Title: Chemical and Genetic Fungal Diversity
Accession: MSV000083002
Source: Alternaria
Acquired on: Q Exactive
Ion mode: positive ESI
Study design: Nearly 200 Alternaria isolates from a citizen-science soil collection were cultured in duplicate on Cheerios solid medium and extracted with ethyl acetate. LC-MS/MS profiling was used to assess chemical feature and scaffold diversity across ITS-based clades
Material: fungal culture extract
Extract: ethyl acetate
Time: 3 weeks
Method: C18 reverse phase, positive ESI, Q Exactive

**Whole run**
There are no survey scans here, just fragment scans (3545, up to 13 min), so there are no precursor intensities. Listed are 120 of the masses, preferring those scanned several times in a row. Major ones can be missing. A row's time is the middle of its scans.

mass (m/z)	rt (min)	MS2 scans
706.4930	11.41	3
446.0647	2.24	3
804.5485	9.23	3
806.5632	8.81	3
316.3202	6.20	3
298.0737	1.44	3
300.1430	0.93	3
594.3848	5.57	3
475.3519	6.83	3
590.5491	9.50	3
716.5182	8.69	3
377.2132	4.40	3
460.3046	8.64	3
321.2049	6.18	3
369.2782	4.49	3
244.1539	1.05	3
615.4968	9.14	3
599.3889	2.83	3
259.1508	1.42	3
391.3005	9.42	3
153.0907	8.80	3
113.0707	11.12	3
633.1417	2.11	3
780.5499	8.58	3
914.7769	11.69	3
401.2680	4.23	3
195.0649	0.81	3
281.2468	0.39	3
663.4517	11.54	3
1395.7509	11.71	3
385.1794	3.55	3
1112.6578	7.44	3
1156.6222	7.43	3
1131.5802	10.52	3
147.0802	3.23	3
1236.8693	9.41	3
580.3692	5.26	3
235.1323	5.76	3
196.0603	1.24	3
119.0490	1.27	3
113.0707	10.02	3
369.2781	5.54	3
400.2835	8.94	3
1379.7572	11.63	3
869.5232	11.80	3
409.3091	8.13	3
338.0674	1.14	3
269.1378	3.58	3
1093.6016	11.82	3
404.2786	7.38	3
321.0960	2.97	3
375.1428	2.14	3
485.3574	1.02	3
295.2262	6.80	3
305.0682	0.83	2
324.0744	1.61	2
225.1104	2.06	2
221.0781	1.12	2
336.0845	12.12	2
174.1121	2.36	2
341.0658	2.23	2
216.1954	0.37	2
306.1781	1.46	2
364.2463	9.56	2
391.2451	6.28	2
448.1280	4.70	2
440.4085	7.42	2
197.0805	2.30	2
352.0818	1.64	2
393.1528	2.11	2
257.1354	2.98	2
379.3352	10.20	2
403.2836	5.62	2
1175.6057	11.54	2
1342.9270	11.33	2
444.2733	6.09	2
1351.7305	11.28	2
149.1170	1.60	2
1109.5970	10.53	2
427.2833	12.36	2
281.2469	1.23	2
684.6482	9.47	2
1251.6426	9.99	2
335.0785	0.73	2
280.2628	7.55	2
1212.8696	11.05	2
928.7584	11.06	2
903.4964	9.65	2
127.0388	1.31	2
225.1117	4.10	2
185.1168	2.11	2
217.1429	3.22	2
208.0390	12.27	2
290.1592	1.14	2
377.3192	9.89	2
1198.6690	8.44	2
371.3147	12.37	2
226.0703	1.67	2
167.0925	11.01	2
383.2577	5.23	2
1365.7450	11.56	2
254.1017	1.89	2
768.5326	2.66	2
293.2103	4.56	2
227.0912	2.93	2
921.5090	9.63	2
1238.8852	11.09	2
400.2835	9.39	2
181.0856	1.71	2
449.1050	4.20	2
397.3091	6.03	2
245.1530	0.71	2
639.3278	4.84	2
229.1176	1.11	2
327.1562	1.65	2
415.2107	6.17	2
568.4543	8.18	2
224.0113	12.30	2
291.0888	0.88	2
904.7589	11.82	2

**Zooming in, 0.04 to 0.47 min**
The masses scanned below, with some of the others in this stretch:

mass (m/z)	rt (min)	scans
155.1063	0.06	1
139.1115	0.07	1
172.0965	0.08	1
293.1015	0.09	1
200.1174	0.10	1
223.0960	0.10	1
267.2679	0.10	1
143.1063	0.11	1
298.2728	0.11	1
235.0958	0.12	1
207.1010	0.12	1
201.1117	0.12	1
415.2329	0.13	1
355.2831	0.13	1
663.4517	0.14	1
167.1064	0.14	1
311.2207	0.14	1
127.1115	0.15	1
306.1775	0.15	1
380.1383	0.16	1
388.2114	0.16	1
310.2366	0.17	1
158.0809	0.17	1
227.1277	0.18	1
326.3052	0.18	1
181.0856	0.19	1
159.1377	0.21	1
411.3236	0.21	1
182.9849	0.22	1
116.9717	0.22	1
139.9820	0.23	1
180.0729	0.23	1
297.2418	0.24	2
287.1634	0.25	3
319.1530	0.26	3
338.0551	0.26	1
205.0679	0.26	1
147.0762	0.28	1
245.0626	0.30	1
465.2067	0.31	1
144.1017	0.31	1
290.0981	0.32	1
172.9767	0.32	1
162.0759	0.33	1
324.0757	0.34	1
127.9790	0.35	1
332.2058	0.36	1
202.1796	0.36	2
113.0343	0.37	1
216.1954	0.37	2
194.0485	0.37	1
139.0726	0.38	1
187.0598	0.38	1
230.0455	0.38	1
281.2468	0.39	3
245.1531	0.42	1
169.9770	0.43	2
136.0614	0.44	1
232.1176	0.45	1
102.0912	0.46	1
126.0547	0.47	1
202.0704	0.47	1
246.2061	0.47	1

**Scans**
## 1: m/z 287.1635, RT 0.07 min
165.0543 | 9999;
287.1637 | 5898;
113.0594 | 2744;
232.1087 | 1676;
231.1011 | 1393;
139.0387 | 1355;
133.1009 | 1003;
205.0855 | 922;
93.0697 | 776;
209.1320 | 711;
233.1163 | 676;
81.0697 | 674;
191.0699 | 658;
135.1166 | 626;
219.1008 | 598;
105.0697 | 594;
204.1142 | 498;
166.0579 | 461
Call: The ion is C18H23O3+. (p = 0.99).
Peak assignments:
  287.1637 C18H23O3+ precursor
  233.1163 C14H17O3+ loss of C4H6
  232.1087 C14H16O3+•
  231.1011 C14H15O3+ loss of C4H8
  219.1008 C13H15O3+ loss of C5H8
  209.1320 C16H17+ loss of C2H6O3
  205.0855 C12H13O3+ loss of C6H10
  191.0699 C11H11O3+ loss of C7H12
  165.0543 C9H9O3+
  139.0387 C7H7O3+
  135.1166 C10H15+
  133.1009 C10H13+
  113.0594 C6H9O2+
  105.0697 C8H9+
  93.0697 C7H9+
  81.0697 C6H9+

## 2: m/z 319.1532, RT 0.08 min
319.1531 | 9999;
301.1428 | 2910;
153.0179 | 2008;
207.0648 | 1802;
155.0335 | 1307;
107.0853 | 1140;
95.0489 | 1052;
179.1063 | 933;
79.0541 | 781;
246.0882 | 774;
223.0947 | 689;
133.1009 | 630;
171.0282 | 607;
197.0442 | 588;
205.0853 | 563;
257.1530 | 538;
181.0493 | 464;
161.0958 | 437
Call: The ion is C18H23O5+. (p = 1.00).
Peak assignments:
  319.1531 C18H23O5+ precursor
  301.1428 C18H21O4+ loss of H2O
  257.1530 C17H21O2+ loss of CH2O3
  246.0882 C14H14O4+•
  207.0648 C11H11O4+
  205.0853 C12H13O3+
  197.0442 C9H9O5+
  181.0493 C9H9O4+
  179.1063 C11H15O2+
  171.0282 C7H7O5+
  161.0958 C11H13O+
  155.0335 C7H7O4+
  153.0179 C7H5O4+
  133.1009 C10H13+
  107.0853 C8H11+
  95.0489 C6H7O+
  79.0541 C6H7+

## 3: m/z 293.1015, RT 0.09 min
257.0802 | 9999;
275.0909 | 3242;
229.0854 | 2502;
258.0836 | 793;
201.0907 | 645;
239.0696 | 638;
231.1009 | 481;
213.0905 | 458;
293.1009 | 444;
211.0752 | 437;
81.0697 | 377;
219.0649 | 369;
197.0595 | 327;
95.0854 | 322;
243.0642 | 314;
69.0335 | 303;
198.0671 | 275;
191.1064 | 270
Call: Formula C15H16O6, ion [M+H]+. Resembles Altenuene (COc1cc(O)c2c(c1)C1=CC(O)C(O)CC1(C)OC2=O) but not peak for peak; possibly an isomer.
Peak assignments:
  293.1009 C15H17O6+ precursor
  275.0909 C15H15O5+ loss of H2O
  257.0802 C15H13O4+ loss of 2 H2O
  239.0696 C15H11O3+ loss of 3 H2O
  231.1009 C14H15O3+ loss of CH2O3
  229.0854 C14H13O3+ loss of CH2O2 + H2O
  213.0905 C14H13O2+ loss of CH4O4
  211.0752 C14H11O2+
  201.0907 C13H13O2+ loss of C2H4O4
  197.0595 C13H9O2+
  191.1064 C12H15O2+
  69.0335 C4H5O+

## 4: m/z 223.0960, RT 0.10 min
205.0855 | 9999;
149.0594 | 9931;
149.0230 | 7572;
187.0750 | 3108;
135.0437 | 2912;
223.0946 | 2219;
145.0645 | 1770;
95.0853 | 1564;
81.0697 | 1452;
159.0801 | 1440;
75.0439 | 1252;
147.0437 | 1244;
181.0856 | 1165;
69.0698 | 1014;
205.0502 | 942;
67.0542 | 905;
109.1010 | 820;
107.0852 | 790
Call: The ion is C12H15O4+. (p = 1.00).
Peak assignments:
  223.0946 C12H15O4+ precursor
  205.0855 C12H13O3+ loss of H2O
  187.0750 C12H11O2+ loss of 2 H2O
  181.0856 C10H13O3+ loss of C2H2O
  159.0801 C11H11O+ loss of CH2O2 + H2O
  149.0594 C9H9O2+ loss of C3H6O2
  149.0230 C8H5O3+ loss of C4H10O
  147.0437 C9H7O2+ loss of C3H8O2
  145.0645 C10H9O+ loss of C2H6O3
  135.0437 C8H7O2+ loss of C4H8O2
  109.1010 C8H13+
  107.0852 C8H11+
  95.0853 C7H11+
  81.0697 C6H9+
  75.0439 C3H7O2+
  69.0698 C5H9+
  67.0542 C5H7+

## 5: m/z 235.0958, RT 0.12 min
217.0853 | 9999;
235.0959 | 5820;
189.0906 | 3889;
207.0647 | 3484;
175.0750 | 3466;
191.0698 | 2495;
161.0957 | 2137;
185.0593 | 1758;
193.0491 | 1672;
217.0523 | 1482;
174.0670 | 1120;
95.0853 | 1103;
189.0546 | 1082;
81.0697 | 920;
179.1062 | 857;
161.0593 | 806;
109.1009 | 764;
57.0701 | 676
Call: Likely formula C13H14O4 ([M+H]+, ion C13H15O4+). (p = 0.81).
Peak assignments:
  235.0959 C13H15O4+ precursor
  217.0853 C13H13O3+ loss of H2O
  207.0647 C11H11O4+ loss of C2H4
  193.0491 C10H9O4+ loss of C3H6
  191.0698 C11H11O3+ loss of C2H4O
  189.0906 C12H13O2+ loss of CH2O2
  189.0546 C11H9O3+ loss of C2H6O
  185.0593 C12H9O2+
  179.1062 C11H15O2+ loss of C2O2
  175.0750 C11H11O2+ loss of C2H4O2
  174.0670 C11H10O2+•
  161.0957 C11H13O+ loss of C2H2O3
  161.0593 C10H9O2+ loss of C3H6O2
  95.0853 C7H11+
  81.0697 C6H9+
  57.0701 C4H9+

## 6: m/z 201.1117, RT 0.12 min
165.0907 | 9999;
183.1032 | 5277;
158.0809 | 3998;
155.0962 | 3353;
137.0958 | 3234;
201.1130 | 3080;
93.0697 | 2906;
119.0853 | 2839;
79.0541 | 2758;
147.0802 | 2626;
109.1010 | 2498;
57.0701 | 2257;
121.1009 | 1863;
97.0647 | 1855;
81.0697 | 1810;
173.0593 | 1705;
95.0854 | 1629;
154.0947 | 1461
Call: Likely formula C10H16O4 ([M+H]+, ion C10H17O4+). (p = 0.87).
Peak assignments:
  201.1130 C10H17O4+ precursor
  165.0907 C10H13O2+ loss of 2 H2O
  147.0802 C10H11O+ loss of 3 H2O
  137.0958 C9H13O+ loss of CH2O2 + H2O
  121.1009 C9H13+ loss of CH4O4
  119.0853 C9H11+
  109.1010 C8H13+ loss of C2H4O4
  97.0647 C6H9O+
  95.0854 C7H11+
  93.0697 C7H9+
  81.0697 C6H9+
  79.0541 C6H7+
  57.0701 C4H9+

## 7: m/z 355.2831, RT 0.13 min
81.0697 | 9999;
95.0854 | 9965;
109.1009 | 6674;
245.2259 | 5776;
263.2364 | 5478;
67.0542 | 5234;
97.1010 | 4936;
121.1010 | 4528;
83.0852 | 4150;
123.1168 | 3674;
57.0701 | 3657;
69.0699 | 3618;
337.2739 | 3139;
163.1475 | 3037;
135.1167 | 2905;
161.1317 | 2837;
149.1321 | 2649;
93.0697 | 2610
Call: Likely formula C21H38O4 ([M+H]+, ion C21H39O4+). (p = 0.97).
Peak assignments:
  337.2739 C21H37O3+ loss of H2O
  263.2364 C18H31O+ loss of C3H8O3
  245.2259 C18H29+
  163.1475 C12H19+
  161.1317 C12H17+
  149.1321 C11H17+
  135.1167 C10H15+
  123.1168 C9H15+
  121.1010 C9H13+
  109.1009 C8H13+
  97.1010 C7H13+
  95.0854 C7H11+
  93.0697 C7H9+
  83.0852 C6H11+
  81.0697 C6H9+
  69.0699 C5H9+
  67.0542 C5H7+
  57.0701 C4H9+

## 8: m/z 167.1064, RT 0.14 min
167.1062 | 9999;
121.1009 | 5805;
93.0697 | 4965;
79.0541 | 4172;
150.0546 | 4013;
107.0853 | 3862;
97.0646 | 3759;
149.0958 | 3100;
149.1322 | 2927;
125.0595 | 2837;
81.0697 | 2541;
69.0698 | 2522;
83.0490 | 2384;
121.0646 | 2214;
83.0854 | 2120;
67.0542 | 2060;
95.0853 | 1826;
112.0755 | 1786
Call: Losses from the precursor: H2O to 149.0958, C3H6 to 125.0595, CH2O2 to 121.1009, C2H4O2 to 107.0853. Low-mass fragments fit 149.0958 C10H13O+, 125.0595 C7H9O2+, 121.1009 C9H13+, 121.0646 C8H9O+, 112.0755 C6H10NO+, 107.0853 C8H11+, 97.0646 C6H9O+, 95.0853 C7H11+, 93.0697 C7H9+, 83.0854 C6H11+, 83.0490 C5H7O+, 81.0697 C6H9+, 79.0541 C6H7+, 69.0698 C5H9+, 67.0542 C5H7+.

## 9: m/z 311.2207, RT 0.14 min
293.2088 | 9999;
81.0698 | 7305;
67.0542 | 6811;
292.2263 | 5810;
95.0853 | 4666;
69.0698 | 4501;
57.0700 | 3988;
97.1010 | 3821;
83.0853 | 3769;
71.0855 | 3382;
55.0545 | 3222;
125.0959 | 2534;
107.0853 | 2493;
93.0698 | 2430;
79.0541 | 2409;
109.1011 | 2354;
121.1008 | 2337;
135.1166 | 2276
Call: The ion is C18H31O4+. (p = 1.00).
Peak assignments:
  135.1166 C10H15+
  125.0959 C8H13O+
  121.1008 C9H13+
  109.1011 C8H13+
  107.0853 C8H11+
  97.1010 C7H13+
  95.0853 C7H11+
  93.0698 C7H9+
  83.0853 C6H11+
  81.0698 C6H9+
  79.0541 C6H7+
  71.0855 C5H11+
  69.0698 C5H9+
  67.0542 C5H7+
  57.0700 C4H9+
  55.0545 C4H7+

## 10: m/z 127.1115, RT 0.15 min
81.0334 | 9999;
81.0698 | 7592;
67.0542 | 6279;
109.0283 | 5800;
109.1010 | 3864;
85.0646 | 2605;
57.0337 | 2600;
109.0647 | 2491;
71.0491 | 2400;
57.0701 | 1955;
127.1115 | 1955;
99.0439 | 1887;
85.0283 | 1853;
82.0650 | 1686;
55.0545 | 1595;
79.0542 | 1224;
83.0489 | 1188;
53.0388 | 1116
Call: Likely formula C8H14O ([M+H]+, ion C8H15O+). (p = 0.98).
Peak assignments:
  127.1115 C8H15O+ precursor
  109.1010 C8H13+ loss of H2O
  85.0646 C5H9O+ loss of C3H6
  83.0489 C5H7O+ loss of C3H8
  81.0698 C6H9+ loss of C2H6O
  79.0542 C6H7+
  71.0491 C4H7O+ loss of C4H8
  67.0542 C5H7+ loss of C3H8O
  57.0701 C4H9+ loss of C4H6O
  57.0337 C3H5O+ loss of C5H10
  55.0545 C4H7+ loss of C4H8O
  53.0388 C4H5+ loss of C4H10O

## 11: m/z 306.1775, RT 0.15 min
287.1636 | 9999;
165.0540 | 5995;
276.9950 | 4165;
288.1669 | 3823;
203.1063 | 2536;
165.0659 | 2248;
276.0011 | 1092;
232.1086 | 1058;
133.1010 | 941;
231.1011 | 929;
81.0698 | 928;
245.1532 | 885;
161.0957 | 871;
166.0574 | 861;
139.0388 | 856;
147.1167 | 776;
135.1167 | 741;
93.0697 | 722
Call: Low-mass fragments fit 147.1167 C11H15+, 139.0388 C7H7O3+, 135.1167 C10H15+, 133.1010 C10H13+, 93.0697 C7H9+, 81.0698 C6H9+.

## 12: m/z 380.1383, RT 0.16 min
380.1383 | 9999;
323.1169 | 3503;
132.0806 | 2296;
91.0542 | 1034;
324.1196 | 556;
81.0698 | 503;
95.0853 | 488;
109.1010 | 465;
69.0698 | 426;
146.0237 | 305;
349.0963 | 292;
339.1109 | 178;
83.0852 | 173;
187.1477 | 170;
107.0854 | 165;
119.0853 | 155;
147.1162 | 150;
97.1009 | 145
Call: Likely Benzomalvin B, CN1C(=O)c2ccccc2-n2c(nc3ccccc3c2=O)C1=Cc1ccccc1 (C24H17N3O2, [M+H]+). (p = 0.86).
Peak assignments:
  380.1383 C24H18N3O2+ precursor
  349.0963 C23H13N2O2+ loss of CH5N
  339.1109 C22H15N2O2+ loss of C2H3N
  323.1169 C22H15N2O+ loss of C2H3NO
  132.0806 C9H10N+
  91.0542 C7H7+ benzyl/tropylium
  81.0698 C6H9+
Structure candidates for C24H17N3O2 [M+H]+, most likely first:
  Benzomalvin B, CN1C(=O)c2ccccc2-n2c(nc3ccccc3c2=O)C1=Cc1ccccc1 86%
  none of these 14%

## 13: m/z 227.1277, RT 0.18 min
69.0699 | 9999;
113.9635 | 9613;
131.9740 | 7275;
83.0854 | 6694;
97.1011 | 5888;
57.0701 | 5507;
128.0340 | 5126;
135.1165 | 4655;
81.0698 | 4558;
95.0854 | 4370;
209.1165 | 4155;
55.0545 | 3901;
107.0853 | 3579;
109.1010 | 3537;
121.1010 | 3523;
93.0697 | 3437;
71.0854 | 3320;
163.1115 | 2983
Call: Likely formula C12H18O4 ([M+H]+, ion C12H19O4+). (p = 0.76).
Peak assignments:
  209.1165 C12H17O3+ loss of H2O
  163.1115 C11H15O+ loss of CH2O2 + H2O
  135.1165 C10H15+ loss of C2H4O4
  121.1010 C9H13+
  109.1010 C8H13+
  107.0853 C8H11+
  97.1011 C7H13+
  95.0854 C7H11+
  93.0697 C7H9+
  83.0854 C6H11+
  81.0698 C6H9+
  71.0854 C5H11+
  69.0699 C5H9+
  57.0701 C4H9+
  55.0545 C4H7+

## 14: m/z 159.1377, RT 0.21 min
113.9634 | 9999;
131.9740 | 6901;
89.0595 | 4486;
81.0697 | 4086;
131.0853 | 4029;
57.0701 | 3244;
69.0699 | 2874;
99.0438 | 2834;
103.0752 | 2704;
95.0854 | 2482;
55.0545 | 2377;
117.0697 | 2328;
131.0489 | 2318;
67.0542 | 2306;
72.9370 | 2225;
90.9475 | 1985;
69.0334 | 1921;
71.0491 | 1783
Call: Likely formula C9H18O2 ([M+H]+, ion C9H19O2+).

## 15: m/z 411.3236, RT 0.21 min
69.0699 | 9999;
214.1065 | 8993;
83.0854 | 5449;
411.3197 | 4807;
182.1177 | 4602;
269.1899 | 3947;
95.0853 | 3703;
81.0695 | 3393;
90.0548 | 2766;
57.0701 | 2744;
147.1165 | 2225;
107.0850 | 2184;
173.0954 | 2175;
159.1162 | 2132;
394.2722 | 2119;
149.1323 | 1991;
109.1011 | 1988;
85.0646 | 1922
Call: Best ion formula, uncertain: C28H43O2+. (p = 0.81).
Peak assignments:
  269.1899 C19H25O+
  173.0954 C12H13O+
  159.1162 C12H15+
  149.1323 C11H17+
  147.1165 C11H15+
  109.1011 C8H13+
  107.0850 C8H11+
  95.0853 C7H11+
  85.0646 C5H9O+
  83.0854 C6H11+
  81.0695 C6H9+
  69.0699 C5H9+
  57.0701 C4H9+

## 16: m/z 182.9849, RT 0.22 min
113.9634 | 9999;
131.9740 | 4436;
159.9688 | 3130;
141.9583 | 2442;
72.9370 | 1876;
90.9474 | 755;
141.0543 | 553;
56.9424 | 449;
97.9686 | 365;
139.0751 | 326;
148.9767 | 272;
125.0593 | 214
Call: Likely inorganic or metal-containing ion. (p = 0.80)

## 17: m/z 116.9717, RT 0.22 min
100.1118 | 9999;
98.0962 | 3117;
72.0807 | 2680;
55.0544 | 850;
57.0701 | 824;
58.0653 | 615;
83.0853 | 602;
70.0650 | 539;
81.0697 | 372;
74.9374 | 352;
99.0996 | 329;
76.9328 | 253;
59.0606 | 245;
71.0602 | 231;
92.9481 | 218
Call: No annotation.

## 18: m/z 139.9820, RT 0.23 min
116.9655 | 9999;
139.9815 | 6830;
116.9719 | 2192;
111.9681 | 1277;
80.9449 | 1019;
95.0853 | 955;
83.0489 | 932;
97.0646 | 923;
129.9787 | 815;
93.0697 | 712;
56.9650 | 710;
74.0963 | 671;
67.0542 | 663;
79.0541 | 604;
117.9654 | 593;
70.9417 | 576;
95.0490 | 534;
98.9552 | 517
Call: Likely inorganic or metal-containing ion. This scan alone may not settle the call. (p = 0.78)

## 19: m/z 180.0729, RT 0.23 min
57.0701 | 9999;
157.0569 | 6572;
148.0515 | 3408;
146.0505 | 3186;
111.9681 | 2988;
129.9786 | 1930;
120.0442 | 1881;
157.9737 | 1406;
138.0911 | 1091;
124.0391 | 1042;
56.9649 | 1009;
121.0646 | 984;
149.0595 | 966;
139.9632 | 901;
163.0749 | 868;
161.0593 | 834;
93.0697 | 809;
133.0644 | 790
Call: Low-mass fragments fit 57.0701 C4H9+.

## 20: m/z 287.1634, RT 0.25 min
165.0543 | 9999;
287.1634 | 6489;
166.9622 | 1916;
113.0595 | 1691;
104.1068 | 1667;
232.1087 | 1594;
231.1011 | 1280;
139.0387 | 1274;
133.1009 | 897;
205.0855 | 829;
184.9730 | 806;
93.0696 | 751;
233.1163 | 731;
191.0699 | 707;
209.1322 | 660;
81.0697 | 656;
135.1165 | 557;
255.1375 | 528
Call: The ion is C18H23O3+. (p = 0.99).
Peak assignments:
  287.1634 C18H23O3+ precursor
  255.1375 C17H19O2+ loss of CH4O
  233.1163 C14H17O3+ loss of C4H6
  232.1087 C14H16O3+•
  231.1011 C14H15O3+ loss of C4H8
  209.1322 C16H17+ loss of C2H6O3
  205.0855 C12H13O3+ loss of C6H10
  191.0699 C11H11O3+ loss of C7H12
  165.0543 C9H9O3+
  139.0387 C7H7O3+
  135.1165 C10H15+
  133.1009 C10H13+
  113.0595 C6H9O2+
  93.0696 C7H9+
  81.0697 C6H9+
Structure candidates, most likely first:
  COc1cc(C2C(C)C=CC3CC=CCC32)oc(=O)c1C as [M+H]+ (in silico) 7%
  prosolanapyrone II, CC=CC=CCCCCC=Cc1cc(OC)c(CO)c(=O)o1 as [M+H-H2O]+ 5%
  none of these 88%

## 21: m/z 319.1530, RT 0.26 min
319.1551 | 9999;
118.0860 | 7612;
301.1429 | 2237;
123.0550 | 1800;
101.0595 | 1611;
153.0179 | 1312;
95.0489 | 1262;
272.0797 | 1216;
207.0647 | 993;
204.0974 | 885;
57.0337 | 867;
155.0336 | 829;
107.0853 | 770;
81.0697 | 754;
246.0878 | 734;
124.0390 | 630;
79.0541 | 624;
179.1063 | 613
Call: Likely formula C18H22O5 ([M+H]+, ion C18H23O5+).

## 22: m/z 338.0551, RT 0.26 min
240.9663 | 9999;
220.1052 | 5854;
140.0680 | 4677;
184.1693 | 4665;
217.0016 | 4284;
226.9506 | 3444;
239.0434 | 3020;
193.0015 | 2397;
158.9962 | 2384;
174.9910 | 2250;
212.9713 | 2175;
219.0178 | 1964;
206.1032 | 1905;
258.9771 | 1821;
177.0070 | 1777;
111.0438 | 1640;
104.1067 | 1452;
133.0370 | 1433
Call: Likely iron adduct ion: FeC13H18N2O5+. (p = 0.59)

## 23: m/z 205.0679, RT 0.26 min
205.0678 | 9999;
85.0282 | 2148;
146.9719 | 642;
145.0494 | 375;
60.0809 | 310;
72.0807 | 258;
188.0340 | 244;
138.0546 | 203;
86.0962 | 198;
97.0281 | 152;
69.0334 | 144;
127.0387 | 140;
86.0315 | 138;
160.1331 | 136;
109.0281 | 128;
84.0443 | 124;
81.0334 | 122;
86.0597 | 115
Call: [M+Na]+ of C6H14O6; probably Mannitol, OCC(O)C(O)C(O)C(O)CO or a near isomer. (p = 0.88).
Peak assignments:
  205.0678 C6H14NaO6+ precursor
  145.0494 C6H9O4+
  127.0387 C6H7O3+
  109.0281 C6H5O2+
  97.0281 C5H5O2+
  85.0282 C4H5O2+
  81.0334 C5H5O+
  69.0334 C4H5O+

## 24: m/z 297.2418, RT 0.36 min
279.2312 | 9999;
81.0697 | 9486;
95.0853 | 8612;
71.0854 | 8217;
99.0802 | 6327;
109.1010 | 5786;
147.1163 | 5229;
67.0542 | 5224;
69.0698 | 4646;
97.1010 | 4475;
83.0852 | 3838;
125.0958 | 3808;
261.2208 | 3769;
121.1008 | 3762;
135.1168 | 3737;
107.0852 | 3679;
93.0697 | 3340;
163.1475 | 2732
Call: The ion is C18H33O3+. (p = 1.00).
Peak assignments:
  279.2312 C18H31O2+ loss of H2O
  261.2208 C18H29O+ loss of 2 H2O
  163.1475 C12H19+
  147.1163 C11H15+
  135.1168 C10H15+
  125.0958 C8H13O+
  121.1008 C9H13+
  109.1010 C8H13+
  107.0852 C8H11+
  99.0802 C6H11O+
  97.1010 C7H13+
  95.0853 C7H11+
  93.0697 C7H9+
  83.0852 C6H11+
  81.0697 C6H9+
  71.0854 C5H11+
  69.0698 C5H9+
  67.0542 C5H7+

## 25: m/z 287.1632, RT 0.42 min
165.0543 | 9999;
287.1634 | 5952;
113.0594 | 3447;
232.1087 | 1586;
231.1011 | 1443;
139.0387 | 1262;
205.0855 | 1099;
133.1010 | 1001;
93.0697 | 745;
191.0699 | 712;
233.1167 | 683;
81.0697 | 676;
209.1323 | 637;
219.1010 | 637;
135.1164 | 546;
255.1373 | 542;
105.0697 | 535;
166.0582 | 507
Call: The ion is C18H23O3+. (p = 0.99).
Peak assignments:
  287.1634 C18H23O3+ precursor
  255.1373 C17H19O2+ loss of CH4O
  233.1167 C14H17O3+ loss of C4H6
  232.1087 C14H16O3+•
  231.1011 C14H15O3+ loss of C4H8
  219.1010 C13H15O3+ loss of C5H8
  209.1323 C16H17+ loss of C2H6O3
  205.0855 C12H13O3+ loss of C6H10
  191.0699 C11H11O3+ loss of C7H12
  165.0543 C9H9O3+
  139.0387 C7H7O3+
  135.1164 C10H15+
  133.1010 C10H13+
  113.0594 C6H9O2+
  105.0697 C8H9+
  93.0697 C7H9+
  81.0697 C6H9+

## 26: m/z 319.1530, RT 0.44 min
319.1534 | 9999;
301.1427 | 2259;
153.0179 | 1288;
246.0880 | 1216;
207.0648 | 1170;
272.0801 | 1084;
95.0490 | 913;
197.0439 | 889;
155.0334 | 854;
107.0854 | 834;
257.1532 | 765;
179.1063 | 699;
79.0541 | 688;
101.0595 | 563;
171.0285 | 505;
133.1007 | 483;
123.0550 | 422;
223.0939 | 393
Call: Likely formula C18H22O5 ([M+H]+, ion C18H23O5+). (p = 0.91).
Peak assignments:
  319.1534 C18H23O5+ precursor
  301.1427 C18H21O4+ loss of H2O
  257.1532 C17H21O2+ loss of CH2O3
  246.0880 C14H14O4+•
  207.0648 C11H11O4+
  197.0439 C9H9O5+
  179.1063 C11H15O2+
  171.0285 C7H7O5+
  155.0334 C7H7O4+
  153.0179 C7H5O4+
  133.1007 C10H13+
  107.0854 C8H11+
  101.0595 C5H9O2+
  95.0490 C6H7O+
  79.0541 C6H7+

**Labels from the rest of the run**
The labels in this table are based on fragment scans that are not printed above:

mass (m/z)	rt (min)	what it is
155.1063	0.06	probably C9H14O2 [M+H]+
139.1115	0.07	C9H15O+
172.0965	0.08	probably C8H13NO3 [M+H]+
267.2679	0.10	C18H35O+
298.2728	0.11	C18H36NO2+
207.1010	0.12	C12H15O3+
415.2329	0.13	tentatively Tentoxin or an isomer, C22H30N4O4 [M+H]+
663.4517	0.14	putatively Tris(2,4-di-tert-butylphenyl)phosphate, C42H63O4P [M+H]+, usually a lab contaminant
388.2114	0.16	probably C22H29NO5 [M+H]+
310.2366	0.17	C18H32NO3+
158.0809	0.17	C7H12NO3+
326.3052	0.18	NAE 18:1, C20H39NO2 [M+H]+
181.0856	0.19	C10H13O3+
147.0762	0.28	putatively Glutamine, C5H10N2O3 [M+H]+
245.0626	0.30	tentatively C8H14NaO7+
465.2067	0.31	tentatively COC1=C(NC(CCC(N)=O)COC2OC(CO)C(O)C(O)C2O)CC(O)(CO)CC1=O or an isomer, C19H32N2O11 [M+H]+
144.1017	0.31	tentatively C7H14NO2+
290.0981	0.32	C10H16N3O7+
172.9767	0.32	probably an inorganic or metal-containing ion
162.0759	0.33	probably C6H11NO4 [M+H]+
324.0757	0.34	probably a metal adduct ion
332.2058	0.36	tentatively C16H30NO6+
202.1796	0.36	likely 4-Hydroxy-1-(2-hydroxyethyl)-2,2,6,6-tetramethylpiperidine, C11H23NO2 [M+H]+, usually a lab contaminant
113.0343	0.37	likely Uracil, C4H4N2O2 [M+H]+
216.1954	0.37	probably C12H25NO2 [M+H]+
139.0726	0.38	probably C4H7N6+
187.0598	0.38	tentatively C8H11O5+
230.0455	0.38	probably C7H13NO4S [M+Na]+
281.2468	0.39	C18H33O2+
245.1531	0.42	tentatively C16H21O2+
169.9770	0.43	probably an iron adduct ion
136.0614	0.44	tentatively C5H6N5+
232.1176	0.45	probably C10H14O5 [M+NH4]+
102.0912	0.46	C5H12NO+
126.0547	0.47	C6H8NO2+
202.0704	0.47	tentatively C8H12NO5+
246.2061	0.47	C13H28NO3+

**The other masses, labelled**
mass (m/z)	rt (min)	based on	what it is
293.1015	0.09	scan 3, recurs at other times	tentatively Altenuene or an isomer, C15H16O6 [M+H]+ (perhaps background, or a peak's tail)
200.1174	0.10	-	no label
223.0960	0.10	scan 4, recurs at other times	C12H15O4+ (perhaps background, or a peak's tail)
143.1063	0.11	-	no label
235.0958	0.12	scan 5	probably C13H14O4 [M+H]+
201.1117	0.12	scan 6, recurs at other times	probably C10H16O4 [M+H]+ (perhaps background, or a peak's tail)
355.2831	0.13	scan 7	probably C21H38O4 [M+H]+
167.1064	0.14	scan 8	no label
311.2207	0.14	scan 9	C18H31O4+
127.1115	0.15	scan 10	probably C8H14O [M+H]+
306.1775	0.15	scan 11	no label
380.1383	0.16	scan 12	likely Benzomalvin B, C24H17N3O2 [M+H]+
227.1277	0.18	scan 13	probably C12H18O4 [M+H]+
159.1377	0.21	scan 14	probably C9H18O2 [M+H]+
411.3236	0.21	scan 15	tentatively C28H43O2+
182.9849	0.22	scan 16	probably an inorganic or metal-containing ion
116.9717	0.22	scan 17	no label
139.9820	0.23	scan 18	probably an inorganic or metal-containing ion
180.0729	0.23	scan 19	no label
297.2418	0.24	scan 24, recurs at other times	C18H33O3+ (perhaps background, or a peak's tail)
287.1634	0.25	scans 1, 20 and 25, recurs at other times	C18H23O3+ (perhaps background, or a peak's tail)
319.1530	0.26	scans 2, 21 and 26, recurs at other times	probably C18H22O5 [M+H]+ (perhaps background, or a peak's tail)
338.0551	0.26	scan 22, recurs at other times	probably an iron adduct ion (perhaps background, or a peak's tail)
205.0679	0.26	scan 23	likely Mannitol or an isomer, C6H14O6 [M+Na]+
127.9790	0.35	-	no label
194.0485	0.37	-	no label